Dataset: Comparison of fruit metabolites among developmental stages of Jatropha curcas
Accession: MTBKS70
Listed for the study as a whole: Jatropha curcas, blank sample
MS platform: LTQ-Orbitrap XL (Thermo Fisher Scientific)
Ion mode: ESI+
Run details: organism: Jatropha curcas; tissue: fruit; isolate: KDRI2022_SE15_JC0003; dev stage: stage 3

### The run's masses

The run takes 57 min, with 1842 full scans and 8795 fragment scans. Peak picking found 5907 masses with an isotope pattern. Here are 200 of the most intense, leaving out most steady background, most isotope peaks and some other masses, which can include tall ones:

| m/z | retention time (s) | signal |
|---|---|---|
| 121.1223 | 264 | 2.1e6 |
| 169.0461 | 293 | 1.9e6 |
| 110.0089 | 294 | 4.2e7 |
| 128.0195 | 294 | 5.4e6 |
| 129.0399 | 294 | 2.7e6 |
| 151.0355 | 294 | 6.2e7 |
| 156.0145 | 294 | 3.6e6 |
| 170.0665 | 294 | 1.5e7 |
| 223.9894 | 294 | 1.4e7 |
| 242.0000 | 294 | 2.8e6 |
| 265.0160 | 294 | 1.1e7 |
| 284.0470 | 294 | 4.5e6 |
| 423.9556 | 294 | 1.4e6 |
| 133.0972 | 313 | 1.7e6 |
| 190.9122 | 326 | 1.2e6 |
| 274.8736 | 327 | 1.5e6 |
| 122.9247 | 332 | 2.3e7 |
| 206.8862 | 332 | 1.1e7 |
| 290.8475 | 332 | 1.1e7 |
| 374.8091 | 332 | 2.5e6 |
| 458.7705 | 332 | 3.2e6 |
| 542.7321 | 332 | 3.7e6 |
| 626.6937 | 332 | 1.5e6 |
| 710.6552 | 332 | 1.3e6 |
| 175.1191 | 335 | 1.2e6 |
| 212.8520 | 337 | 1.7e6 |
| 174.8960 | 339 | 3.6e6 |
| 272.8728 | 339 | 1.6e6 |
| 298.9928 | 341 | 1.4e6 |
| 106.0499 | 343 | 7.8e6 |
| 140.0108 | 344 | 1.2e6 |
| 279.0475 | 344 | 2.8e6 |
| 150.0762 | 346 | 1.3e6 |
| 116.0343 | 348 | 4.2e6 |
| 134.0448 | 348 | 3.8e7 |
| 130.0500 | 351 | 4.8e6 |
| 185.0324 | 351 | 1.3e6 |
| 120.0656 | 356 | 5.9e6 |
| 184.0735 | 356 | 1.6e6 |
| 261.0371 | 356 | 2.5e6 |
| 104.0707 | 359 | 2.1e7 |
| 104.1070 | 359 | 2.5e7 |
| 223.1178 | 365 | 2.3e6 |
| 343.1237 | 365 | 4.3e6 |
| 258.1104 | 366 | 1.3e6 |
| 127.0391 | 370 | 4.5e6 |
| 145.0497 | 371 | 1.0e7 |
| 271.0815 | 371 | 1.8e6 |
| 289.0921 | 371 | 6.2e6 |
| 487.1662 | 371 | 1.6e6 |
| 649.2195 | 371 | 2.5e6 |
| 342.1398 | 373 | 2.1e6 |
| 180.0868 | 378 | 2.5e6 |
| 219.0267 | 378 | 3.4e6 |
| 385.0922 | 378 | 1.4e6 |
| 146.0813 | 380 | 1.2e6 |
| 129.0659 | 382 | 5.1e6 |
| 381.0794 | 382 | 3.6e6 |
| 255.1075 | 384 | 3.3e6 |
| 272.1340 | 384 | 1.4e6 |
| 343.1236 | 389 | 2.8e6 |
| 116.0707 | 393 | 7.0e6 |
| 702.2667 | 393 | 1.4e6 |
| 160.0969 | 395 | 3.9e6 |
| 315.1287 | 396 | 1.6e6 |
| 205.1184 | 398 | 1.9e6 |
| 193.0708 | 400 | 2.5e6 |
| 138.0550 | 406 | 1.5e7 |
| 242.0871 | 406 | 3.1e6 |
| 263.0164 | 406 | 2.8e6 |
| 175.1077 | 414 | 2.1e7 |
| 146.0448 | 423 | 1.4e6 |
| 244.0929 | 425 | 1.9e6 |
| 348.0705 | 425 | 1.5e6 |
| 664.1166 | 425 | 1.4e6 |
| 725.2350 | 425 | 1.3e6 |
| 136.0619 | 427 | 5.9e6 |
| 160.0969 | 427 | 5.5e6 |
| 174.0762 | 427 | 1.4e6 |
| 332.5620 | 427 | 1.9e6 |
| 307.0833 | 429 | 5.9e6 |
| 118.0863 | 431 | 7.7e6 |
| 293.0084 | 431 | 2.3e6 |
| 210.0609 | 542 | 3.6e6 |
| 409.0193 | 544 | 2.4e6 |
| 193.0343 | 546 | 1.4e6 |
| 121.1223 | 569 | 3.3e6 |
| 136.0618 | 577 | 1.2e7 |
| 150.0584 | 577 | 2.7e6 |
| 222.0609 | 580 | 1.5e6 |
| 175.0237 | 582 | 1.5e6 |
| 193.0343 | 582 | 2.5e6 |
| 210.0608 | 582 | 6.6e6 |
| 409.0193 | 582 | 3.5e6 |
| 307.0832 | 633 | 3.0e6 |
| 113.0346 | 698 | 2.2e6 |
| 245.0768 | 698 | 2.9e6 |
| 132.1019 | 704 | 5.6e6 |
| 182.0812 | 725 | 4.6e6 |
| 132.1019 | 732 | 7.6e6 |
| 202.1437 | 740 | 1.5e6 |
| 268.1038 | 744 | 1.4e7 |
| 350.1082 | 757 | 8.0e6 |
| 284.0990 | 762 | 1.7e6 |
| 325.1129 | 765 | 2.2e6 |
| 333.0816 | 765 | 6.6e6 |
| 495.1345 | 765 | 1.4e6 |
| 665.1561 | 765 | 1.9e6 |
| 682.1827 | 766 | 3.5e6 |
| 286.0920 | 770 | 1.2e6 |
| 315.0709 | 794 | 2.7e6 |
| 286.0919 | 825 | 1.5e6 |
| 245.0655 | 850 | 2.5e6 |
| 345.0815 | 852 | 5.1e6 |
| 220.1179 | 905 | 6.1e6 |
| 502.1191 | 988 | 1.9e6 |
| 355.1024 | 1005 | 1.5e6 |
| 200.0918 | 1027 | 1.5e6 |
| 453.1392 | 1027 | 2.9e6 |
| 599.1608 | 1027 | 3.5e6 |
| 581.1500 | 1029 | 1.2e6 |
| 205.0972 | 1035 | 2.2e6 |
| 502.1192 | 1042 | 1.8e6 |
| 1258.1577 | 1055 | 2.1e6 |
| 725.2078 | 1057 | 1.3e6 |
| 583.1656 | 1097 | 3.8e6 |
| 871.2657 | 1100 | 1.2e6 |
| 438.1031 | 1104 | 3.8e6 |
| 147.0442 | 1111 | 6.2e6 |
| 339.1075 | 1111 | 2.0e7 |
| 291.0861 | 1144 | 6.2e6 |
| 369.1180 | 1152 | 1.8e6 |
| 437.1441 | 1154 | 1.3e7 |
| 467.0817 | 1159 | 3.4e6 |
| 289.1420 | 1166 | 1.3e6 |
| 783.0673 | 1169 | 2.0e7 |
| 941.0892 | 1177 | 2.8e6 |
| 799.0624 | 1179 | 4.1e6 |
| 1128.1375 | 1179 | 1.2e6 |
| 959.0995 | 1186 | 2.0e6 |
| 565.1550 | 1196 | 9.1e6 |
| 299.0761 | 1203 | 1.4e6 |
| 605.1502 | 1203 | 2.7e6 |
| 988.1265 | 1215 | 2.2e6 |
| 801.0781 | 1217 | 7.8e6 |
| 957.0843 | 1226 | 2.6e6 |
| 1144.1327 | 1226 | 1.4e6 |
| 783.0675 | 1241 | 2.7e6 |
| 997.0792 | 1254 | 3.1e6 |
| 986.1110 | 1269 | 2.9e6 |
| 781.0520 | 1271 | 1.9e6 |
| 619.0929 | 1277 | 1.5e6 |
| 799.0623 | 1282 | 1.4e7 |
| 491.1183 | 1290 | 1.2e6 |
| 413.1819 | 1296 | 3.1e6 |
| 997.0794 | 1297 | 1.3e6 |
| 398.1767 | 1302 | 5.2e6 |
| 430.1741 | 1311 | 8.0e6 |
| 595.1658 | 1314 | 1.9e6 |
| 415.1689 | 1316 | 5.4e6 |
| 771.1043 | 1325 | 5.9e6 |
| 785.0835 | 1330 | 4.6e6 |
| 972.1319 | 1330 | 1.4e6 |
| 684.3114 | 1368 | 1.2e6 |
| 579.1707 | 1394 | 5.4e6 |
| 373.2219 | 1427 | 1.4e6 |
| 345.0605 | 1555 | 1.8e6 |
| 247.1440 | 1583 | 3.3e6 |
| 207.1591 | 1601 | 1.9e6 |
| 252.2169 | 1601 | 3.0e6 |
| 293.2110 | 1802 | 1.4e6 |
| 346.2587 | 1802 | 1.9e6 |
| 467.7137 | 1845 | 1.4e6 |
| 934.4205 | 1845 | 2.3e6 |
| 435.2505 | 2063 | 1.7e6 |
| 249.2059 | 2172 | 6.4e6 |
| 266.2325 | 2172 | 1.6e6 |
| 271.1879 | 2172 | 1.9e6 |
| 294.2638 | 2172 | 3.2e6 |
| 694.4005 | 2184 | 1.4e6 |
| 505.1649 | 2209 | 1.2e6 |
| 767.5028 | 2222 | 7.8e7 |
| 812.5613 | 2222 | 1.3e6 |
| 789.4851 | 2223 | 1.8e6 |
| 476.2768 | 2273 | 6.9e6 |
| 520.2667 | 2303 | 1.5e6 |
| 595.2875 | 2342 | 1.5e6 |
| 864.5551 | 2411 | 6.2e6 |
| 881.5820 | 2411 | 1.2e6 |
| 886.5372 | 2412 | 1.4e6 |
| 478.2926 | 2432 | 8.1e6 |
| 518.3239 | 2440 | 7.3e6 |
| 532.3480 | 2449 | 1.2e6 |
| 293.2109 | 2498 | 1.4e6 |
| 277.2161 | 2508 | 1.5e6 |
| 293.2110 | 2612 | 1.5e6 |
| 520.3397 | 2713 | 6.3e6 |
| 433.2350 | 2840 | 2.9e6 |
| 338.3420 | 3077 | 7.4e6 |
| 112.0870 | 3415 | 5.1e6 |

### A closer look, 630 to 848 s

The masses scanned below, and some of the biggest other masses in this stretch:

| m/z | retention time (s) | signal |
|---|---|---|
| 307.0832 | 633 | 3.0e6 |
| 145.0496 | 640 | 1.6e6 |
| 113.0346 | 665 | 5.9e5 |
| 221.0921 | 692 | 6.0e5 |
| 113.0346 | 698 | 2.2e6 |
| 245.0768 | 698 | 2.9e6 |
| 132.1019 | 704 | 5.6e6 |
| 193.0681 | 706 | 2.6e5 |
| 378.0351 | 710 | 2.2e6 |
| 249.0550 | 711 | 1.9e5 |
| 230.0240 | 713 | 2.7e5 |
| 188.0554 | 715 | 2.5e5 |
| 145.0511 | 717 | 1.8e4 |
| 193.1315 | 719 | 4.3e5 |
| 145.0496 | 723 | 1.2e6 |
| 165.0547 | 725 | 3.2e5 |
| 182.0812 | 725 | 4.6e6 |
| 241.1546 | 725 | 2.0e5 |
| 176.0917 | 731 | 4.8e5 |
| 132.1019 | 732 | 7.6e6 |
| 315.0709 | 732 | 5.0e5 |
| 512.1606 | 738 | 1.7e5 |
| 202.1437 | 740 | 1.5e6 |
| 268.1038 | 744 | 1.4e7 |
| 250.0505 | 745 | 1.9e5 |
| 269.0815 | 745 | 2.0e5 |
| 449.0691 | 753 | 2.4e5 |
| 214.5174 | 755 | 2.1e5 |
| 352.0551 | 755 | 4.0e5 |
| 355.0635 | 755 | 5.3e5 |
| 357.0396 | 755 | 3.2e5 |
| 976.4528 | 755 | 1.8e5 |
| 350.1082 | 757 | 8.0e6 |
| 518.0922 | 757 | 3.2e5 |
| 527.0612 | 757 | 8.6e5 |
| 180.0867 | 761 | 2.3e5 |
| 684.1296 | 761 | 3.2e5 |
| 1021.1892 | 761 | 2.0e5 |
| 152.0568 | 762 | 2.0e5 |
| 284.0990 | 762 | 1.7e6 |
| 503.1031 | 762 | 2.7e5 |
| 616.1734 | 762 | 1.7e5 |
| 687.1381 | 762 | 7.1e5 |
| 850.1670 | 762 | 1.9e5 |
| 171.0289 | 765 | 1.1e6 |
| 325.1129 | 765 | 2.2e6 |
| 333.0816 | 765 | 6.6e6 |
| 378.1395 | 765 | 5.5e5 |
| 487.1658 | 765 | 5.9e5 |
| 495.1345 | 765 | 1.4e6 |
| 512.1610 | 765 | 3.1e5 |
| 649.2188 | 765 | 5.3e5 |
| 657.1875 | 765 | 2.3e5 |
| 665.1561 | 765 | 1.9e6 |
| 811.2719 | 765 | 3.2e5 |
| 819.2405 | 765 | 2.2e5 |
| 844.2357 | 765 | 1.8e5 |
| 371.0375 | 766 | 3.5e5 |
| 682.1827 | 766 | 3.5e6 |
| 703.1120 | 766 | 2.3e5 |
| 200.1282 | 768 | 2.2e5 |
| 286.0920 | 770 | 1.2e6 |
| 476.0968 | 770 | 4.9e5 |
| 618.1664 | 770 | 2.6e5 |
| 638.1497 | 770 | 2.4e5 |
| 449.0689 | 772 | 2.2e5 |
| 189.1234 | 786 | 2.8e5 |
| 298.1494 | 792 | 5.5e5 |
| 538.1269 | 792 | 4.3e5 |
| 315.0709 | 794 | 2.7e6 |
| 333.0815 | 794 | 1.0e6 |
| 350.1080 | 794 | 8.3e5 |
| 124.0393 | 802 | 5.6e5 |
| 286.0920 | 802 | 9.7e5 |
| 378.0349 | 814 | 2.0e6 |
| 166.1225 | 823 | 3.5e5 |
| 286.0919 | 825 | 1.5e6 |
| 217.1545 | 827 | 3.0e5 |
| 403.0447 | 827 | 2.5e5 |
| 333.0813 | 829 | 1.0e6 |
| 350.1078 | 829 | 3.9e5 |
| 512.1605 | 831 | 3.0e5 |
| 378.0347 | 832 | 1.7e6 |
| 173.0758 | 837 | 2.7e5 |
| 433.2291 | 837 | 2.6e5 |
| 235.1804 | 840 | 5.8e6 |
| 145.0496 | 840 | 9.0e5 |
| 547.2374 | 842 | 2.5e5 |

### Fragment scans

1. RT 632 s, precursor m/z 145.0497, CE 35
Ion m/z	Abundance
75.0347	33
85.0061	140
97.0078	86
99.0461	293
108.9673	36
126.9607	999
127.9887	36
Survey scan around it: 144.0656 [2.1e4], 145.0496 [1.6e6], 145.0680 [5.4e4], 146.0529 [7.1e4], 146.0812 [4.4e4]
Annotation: Best ion formula, uncertain: C6H9O4+. This scan alone may not settle the call. Some main peaks are unassigned, so the spectrum may be mixed.

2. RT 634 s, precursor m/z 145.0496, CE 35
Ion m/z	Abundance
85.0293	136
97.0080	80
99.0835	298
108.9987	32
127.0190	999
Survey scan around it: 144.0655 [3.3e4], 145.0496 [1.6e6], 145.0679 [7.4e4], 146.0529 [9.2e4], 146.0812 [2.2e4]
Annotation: Best ion formula, uncertain: C6H9O4+. This scan alone may not settle the call. Some main peaks are unassigned, so the spectrum may be mixed.

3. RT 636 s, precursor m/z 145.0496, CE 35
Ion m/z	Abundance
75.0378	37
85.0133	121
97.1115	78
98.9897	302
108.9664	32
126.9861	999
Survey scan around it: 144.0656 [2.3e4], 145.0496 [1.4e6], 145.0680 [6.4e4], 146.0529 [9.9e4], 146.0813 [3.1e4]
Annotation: Best ion formula, uncertain: C6H9O4+. Some main peaks are unassigned, so the spectrum may be mixed.

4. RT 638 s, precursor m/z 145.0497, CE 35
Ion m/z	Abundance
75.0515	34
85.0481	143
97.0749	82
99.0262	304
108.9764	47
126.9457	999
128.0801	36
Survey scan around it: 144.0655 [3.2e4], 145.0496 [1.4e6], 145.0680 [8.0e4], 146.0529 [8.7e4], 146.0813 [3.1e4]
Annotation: Best ion formula, uncertain: C6H9O4+. This scan alone may not settle the call. Some main peaks are unassigned, so the spectrum may be mixed.

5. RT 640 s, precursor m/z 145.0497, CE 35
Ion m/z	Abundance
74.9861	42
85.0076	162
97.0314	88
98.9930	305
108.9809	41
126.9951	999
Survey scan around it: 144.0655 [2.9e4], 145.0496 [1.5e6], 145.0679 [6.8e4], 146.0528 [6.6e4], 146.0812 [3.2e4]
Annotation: Best ion formula, uncertain: C6H9O4+. This scan alone may not settle the call. Some main peaks are unassigned, so the spectrum may be mixed.

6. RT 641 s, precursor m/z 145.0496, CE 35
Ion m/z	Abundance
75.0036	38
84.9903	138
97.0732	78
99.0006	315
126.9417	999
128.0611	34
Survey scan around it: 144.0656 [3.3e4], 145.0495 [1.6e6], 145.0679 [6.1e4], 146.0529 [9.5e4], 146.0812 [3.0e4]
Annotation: Best ion formula, uncertain: C6H9O4+. This scan alone may not settle the call. Some main peaks are unassigned, so the spectrum may be mixed.

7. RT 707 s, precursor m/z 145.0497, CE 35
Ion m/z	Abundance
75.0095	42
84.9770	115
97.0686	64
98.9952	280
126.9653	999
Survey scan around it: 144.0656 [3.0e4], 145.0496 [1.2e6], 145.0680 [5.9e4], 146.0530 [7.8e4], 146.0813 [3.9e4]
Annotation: Best ion formula, uncertain: C6H9O4+. This scan alone may not settle the call. Some main peaks are unassigned, so the spectrum may be mixed.

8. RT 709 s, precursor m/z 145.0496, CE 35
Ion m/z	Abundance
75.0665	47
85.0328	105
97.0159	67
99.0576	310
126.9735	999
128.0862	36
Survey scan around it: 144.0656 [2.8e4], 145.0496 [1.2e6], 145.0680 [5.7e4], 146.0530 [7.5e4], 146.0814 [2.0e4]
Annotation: Best ion formula, uncertain: C6H9O4+. This scan alone may not settle the call. Some main peaks are unassigned, so the spectrum may be mixed.

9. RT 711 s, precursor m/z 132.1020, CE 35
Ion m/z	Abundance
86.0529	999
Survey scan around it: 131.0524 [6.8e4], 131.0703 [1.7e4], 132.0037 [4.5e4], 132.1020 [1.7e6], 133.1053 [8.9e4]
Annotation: Best ion formula, uncertain: C6H14NO2+. Some main peaks are unassigned, so the spectrum may be mixed.

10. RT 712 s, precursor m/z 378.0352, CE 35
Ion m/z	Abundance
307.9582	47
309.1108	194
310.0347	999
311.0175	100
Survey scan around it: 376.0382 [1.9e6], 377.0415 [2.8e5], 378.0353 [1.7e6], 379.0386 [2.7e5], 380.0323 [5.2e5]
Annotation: Reads as inorganic or metal-containing ion. This scan alone may not settle the call.

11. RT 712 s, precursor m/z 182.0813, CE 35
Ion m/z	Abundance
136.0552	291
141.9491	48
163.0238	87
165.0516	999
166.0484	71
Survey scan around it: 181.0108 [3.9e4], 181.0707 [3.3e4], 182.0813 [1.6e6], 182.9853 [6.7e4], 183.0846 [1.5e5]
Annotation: Best ion formula, uncertain: C9H12NO3+. This scan alone may not settle the call.

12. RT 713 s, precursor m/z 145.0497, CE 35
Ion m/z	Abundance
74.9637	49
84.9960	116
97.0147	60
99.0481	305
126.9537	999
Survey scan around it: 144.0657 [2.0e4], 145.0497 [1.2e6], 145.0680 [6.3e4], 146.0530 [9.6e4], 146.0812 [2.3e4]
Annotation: The ion is C6H9O4+. Some main peaks are unassigned, so the spectrum may be mixed.

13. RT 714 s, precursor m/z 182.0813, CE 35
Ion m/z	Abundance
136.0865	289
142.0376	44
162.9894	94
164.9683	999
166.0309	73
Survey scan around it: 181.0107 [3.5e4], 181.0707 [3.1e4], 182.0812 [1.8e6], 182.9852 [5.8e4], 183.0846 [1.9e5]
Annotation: Best ion formula, uncertain: C9H12NO3+. This scan alone may not settle the call. Some main peaks are unassigned, so the spectrum may be mixed.

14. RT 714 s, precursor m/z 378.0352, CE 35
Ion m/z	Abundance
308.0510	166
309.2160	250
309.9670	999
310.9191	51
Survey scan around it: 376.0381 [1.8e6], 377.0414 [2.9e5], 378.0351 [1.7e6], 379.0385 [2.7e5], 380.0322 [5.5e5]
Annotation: Reads as inorganic or metal-containing ion. This scan alone may not settle the call.

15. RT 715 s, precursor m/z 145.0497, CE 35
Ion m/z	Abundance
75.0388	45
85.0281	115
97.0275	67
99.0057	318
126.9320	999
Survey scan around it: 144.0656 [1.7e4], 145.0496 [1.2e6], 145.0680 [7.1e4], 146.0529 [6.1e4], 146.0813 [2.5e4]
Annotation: Best ion formula, uncertain: C6H9O4+. This scan alone may not settle the call. Some main peaks are unassigned, so the spectrum may be mixed.

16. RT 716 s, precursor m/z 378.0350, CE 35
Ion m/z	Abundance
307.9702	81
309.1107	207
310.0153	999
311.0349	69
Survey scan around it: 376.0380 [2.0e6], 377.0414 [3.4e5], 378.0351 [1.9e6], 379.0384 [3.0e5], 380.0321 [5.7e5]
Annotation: Reads as inorganic or metal-containing ion. This scan alone may not settle the call.

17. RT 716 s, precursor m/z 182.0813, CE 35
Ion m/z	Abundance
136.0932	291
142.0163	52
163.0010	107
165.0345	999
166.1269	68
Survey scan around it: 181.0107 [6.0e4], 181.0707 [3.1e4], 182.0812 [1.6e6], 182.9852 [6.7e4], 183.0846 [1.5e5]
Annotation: Best ion formula, uncertain: C9H12NO3+. This scan alone may not settle the call. Some main peaks are unassigned, so the spectrum may be mixed.

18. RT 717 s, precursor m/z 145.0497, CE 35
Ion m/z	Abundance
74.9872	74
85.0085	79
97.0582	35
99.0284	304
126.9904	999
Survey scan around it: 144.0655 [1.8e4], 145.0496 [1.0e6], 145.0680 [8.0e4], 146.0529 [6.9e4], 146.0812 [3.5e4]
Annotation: Best ion formula, uncertain: C6H9O4+. This scan alone may not settle the call. Some main peaks are unassigned, so the spectrum may be mixed.

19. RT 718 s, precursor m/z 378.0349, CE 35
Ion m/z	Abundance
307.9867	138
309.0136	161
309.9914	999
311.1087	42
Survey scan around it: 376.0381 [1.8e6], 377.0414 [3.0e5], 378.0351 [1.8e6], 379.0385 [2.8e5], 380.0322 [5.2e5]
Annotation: Reads as inorganic or metal-containing ion. This scan alone may not settle the call.

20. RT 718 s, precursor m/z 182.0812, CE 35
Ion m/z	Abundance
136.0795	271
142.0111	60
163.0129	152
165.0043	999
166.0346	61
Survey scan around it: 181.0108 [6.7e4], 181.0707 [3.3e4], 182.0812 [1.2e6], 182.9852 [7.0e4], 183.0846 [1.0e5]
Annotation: Best ion formula, uncertain: C9H12NO3+. Some main peaks are unassigned, so the spectrum may be mixed.

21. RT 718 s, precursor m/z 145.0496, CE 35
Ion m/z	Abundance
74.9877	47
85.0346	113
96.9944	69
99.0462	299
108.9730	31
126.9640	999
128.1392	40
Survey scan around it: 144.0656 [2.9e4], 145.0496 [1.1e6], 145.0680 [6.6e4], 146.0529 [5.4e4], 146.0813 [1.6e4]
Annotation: Best ion formula, uncertain: C6H9O4+. This scan alone may not settle the call. Some main peaks are unassigned, so the spectrum may be mixed.

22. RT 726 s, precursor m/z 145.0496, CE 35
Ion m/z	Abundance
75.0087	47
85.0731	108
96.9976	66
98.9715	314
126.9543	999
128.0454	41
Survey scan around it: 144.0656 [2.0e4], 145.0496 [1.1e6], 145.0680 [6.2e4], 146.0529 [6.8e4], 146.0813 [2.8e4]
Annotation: Best ion formula, uncertain: C6H9O4+. This scan alone may not settle the call. Some main peaks are unassigned, so the spectrum may be mixed.

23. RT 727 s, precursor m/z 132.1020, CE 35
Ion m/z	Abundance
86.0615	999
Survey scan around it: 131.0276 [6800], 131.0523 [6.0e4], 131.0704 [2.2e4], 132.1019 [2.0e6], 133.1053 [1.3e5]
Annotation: The ion is C6H14NO2+.
Peaks: 86.0615 C4H8NO+ (C2H6O lost)

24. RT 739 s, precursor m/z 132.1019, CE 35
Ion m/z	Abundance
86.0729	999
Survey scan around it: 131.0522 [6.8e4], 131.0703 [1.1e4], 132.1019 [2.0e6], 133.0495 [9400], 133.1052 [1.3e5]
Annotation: The ion is C6H14NO2+.

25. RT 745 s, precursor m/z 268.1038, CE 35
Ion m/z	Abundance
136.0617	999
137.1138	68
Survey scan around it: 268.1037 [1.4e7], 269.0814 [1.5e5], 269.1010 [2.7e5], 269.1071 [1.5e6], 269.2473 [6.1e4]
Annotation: The ion is C10H14N5O4+.
Peaks: 136.0617 C5H6N5+
Ranked candidates for C10H13N5O4 [M+H]+: Adenosine, Nc1ncnc2c1ncn2C1OC(CO)C(O)C1O 0.06; 2-(hydroxymethyl)-5-(2-imino-1H-purin-9-yl)oxolane-3,4-diol, N=c1nc2c(c[nH]1)ncn2C1OC(CO)C(O)C1O 0.06; 2-(6-aminopurin-9-yl)oxane-3,4,5-triol, Nc1ncnc2c1ncn2C1OCC(O)C(O)C1O 0.03; none of these 0.85

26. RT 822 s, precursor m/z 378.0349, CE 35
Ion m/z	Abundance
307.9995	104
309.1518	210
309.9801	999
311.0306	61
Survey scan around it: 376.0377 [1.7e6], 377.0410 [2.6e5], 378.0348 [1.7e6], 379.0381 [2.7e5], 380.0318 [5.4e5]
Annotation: Reads as inorganic or metal-containing ion. This scan alone may not settle the call.

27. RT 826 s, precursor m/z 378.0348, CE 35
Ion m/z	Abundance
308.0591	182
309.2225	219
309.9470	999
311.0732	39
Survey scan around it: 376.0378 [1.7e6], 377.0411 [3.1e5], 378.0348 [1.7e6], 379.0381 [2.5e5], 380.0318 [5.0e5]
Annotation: Reads as inorganic or metal-containing ion.

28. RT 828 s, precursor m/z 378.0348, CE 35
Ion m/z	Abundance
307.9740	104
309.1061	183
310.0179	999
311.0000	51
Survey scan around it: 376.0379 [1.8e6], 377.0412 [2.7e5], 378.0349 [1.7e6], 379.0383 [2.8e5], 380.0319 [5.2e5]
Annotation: Reads as inorganic or metal-containing ion. This scan alone may not settle the call.

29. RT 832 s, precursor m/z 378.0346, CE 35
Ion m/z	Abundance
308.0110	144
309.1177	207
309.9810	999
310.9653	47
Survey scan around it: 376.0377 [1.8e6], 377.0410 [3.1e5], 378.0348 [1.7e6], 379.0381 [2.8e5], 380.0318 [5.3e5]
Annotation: Reads as inorganic or metal-containing ion. This scan alone may not settle the call.

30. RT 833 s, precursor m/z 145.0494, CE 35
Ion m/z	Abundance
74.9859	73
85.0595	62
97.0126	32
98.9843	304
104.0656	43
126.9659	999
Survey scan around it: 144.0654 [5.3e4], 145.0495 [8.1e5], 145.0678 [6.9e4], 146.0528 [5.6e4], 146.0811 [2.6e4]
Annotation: Best ion formula, uncertain: C6H9O4+. This scan alone may not settle the call. Some main peaks are unassigned, so the spectrum may be mixed.

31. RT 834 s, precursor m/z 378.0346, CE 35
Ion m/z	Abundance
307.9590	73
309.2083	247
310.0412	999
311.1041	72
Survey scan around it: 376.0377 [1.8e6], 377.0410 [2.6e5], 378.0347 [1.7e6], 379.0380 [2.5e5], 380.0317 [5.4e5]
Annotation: Reads as inorganic or metal-containing ion. This scan alone may not settle the call.

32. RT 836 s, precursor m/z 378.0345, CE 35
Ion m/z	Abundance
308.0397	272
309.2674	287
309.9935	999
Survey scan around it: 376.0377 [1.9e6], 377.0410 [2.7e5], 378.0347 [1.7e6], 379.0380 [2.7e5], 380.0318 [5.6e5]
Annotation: Reads as inorganic or metal-containing ion. This scan alone may not settle the call.

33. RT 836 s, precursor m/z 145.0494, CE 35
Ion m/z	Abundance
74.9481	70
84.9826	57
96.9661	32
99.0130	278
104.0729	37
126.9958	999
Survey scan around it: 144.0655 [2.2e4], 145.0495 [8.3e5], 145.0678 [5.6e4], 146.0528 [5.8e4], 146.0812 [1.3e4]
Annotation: Best ion formula, uncertain: C6H9O4+. This scan alone may not settle the call. Some main peaks are unassigned, so the spectrum may be mixed.

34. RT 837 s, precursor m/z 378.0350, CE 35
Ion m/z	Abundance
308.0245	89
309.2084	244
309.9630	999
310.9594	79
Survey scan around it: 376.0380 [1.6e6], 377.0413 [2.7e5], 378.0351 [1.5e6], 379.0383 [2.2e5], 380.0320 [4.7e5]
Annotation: Reads as inorganic or metal-containing ion. This scan alone may not settle the call.

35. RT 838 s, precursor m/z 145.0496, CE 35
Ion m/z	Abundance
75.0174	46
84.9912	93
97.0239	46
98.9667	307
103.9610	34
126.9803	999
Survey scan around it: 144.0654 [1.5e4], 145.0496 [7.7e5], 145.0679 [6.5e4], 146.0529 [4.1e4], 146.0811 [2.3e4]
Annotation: Best ion formula, uncertain: C6H9O4+. This scan alone may not settle the call. Some main peaks are unassigned, so the spectrum may be mixed.

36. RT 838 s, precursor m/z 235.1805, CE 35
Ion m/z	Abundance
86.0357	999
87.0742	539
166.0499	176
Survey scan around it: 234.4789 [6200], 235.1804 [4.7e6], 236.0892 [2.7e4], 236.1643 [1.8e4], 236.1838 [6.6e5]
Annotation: Best ion formula, uncertain: C14H23N2O+. Some main peaks are unassigned, so the spectrum may be mixed.

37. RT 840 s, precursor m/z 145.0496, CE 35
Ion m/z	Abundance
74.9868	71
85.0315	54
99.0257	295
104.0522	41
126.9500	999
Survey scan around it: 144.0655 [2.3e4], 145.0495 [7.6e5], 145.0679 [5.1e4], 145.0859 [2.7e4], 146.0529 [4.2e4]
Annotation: Best ion formula, uncertain: C6H9O4+. Some main peaks are unassigned, so the spectrum may be mixed.

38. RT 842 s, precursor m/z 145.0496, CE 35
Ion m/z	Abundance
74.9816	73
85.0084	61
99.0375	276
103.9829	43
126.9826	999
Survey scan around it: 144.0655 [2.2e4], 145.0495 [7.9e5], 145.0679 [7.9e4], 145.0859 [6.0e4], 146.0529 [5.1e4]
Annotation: The ion is C6H9O4+. Some main peaks are unassigned, so the spectrum may be mixed.

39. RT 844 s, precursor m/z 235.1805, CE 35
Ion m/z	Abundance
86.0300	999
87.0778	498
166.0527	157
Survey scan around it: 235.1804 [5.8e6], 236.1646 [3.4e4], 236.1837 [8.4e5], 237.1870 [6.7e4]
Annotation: Best ion formula, uncertain: C14H23N2O+. Some main peaks are unassigned, so the spectrum may be mixed.

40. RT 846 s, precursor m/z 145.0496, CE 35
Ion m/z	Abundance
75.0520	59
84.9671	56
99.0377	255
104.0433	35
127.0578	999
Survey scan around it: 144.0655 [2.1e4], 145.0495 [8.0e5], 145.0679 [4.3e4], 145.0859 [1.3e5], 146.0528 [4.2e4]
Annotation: Best ion formula, uncertain: C6H9O4+. This scan alone may not settle the call. Some main peaks are unassigned, so the spectrum may be mixed.

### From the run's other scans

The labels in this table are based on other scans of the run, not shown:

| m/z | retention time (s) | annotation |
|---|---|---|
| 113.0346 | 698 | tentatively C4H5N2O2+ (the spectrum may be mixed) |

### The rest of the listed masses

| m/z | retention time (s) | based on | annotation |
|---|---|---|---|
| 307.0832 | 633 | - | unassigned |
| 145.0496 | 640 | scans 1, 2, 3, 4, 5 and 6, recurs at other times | tentatively C6H9O4+ (the spectrum may be mixed) (perhaps background, or a peak's tail) |
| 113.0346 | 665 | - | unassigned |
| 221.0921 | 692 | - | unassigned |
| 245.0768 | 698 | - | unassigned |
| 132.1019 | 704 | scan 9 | tentatively C6H14NO2+ (the spectrum may be mixed) |
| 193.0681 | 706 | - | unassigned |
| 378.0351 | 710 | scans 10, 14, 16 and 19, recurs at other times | probably an inorganic or metal-containing ion (perhaps background, or a peak's tail) |
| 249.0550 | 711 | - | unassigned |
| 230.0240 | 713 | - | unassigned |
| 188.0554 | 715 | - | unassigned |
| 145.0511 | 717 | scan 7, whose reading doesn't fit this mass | unassigned |
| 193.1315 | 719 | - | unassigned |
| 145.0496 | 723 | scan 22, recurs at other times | tentatively C6H9O4+ (the spectrum may be mixed) (perhaps background, or a peak's tail) |
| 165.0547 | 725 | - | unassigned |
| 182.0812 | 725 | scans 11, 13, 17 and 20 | tentatively C9H12NO3+ |
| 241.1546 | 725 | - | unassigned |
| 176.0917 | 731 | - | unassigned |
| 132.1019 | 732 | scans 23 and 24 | C6H14NO2+ |
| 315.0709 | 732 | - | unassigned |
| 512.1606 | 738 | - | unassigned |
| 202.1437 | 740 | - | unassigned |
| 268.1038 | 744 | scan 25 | C10H14N5O4+ |
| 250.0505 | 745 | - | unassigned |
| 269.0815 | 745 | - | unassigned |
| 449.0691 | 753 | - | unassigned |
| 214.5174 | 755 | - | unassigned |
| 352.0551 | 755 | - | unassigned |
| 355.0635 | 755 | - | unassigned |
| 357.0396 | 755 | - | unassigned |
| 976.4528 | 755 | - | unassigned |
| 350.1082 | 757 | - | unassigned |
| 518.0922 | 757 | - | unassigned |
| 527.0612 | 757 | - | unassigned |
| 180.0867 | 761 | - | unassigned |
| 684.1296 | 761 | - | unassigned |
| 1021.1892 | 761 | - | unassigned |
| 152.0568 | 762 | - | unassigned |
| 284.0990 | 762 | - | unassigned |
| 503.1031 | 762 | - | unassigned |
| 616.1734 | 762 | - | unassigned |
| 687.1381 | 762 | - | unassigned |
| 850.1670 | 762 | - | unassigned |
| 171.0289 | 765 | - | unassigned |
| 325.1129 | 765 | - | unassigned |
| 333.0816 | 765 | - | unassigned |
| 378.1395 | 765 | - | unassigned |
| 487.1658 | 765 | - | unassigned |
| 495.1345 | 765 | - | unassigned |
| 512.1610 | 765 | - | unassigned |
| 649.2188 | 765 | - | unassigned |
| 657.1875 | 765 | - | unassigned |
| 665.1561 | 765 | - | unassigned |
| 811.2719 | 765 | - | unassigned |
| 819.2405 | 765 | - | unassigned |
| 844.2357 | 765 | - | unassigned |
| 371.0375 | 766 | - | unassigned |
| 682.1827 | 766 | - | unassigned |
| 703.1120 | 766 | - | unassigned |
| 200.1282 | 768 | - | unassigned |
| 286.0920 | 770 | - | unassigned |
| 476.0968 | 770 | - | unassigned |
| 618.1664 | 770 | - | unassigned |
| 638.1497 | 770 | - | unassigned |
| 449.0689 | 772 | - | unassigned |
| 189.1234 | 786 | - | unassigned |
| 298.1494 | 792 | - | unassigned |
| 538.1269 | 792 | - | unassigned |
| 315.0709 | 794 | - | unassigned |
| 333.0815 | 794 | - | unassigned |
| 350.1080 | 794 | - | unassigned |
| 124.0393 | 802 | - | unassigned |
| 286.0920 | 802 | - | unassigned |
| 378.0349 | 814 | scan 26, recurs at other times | probably an inorganic or metal-containing ion (perhaps background, or a peak's tail) |
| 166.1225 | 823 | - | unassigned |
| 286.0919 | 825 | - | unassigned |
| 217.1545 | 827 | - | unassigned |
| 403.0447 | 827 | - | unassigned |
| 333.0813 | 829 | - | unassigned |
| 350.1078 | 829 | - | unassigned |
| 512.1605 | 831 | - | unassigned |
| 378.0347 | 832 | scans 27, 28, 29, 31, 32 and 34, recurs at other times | probably an inorganic or metal-containing ion (perhaps background, or a peak's tail) |
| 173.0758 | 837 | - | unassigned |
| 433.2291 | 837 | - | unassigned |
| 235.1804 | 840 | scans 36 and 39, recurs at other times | tentatively C14H23N2O+ (the spectrum may be mixed) (perhaps background, or a peak's tail) |
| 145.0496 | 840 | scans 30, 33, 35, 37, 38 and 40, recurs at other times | tentatively C6H9O4+ (the spectrum may be mixed) (perhaps background, or a peak's tail) |
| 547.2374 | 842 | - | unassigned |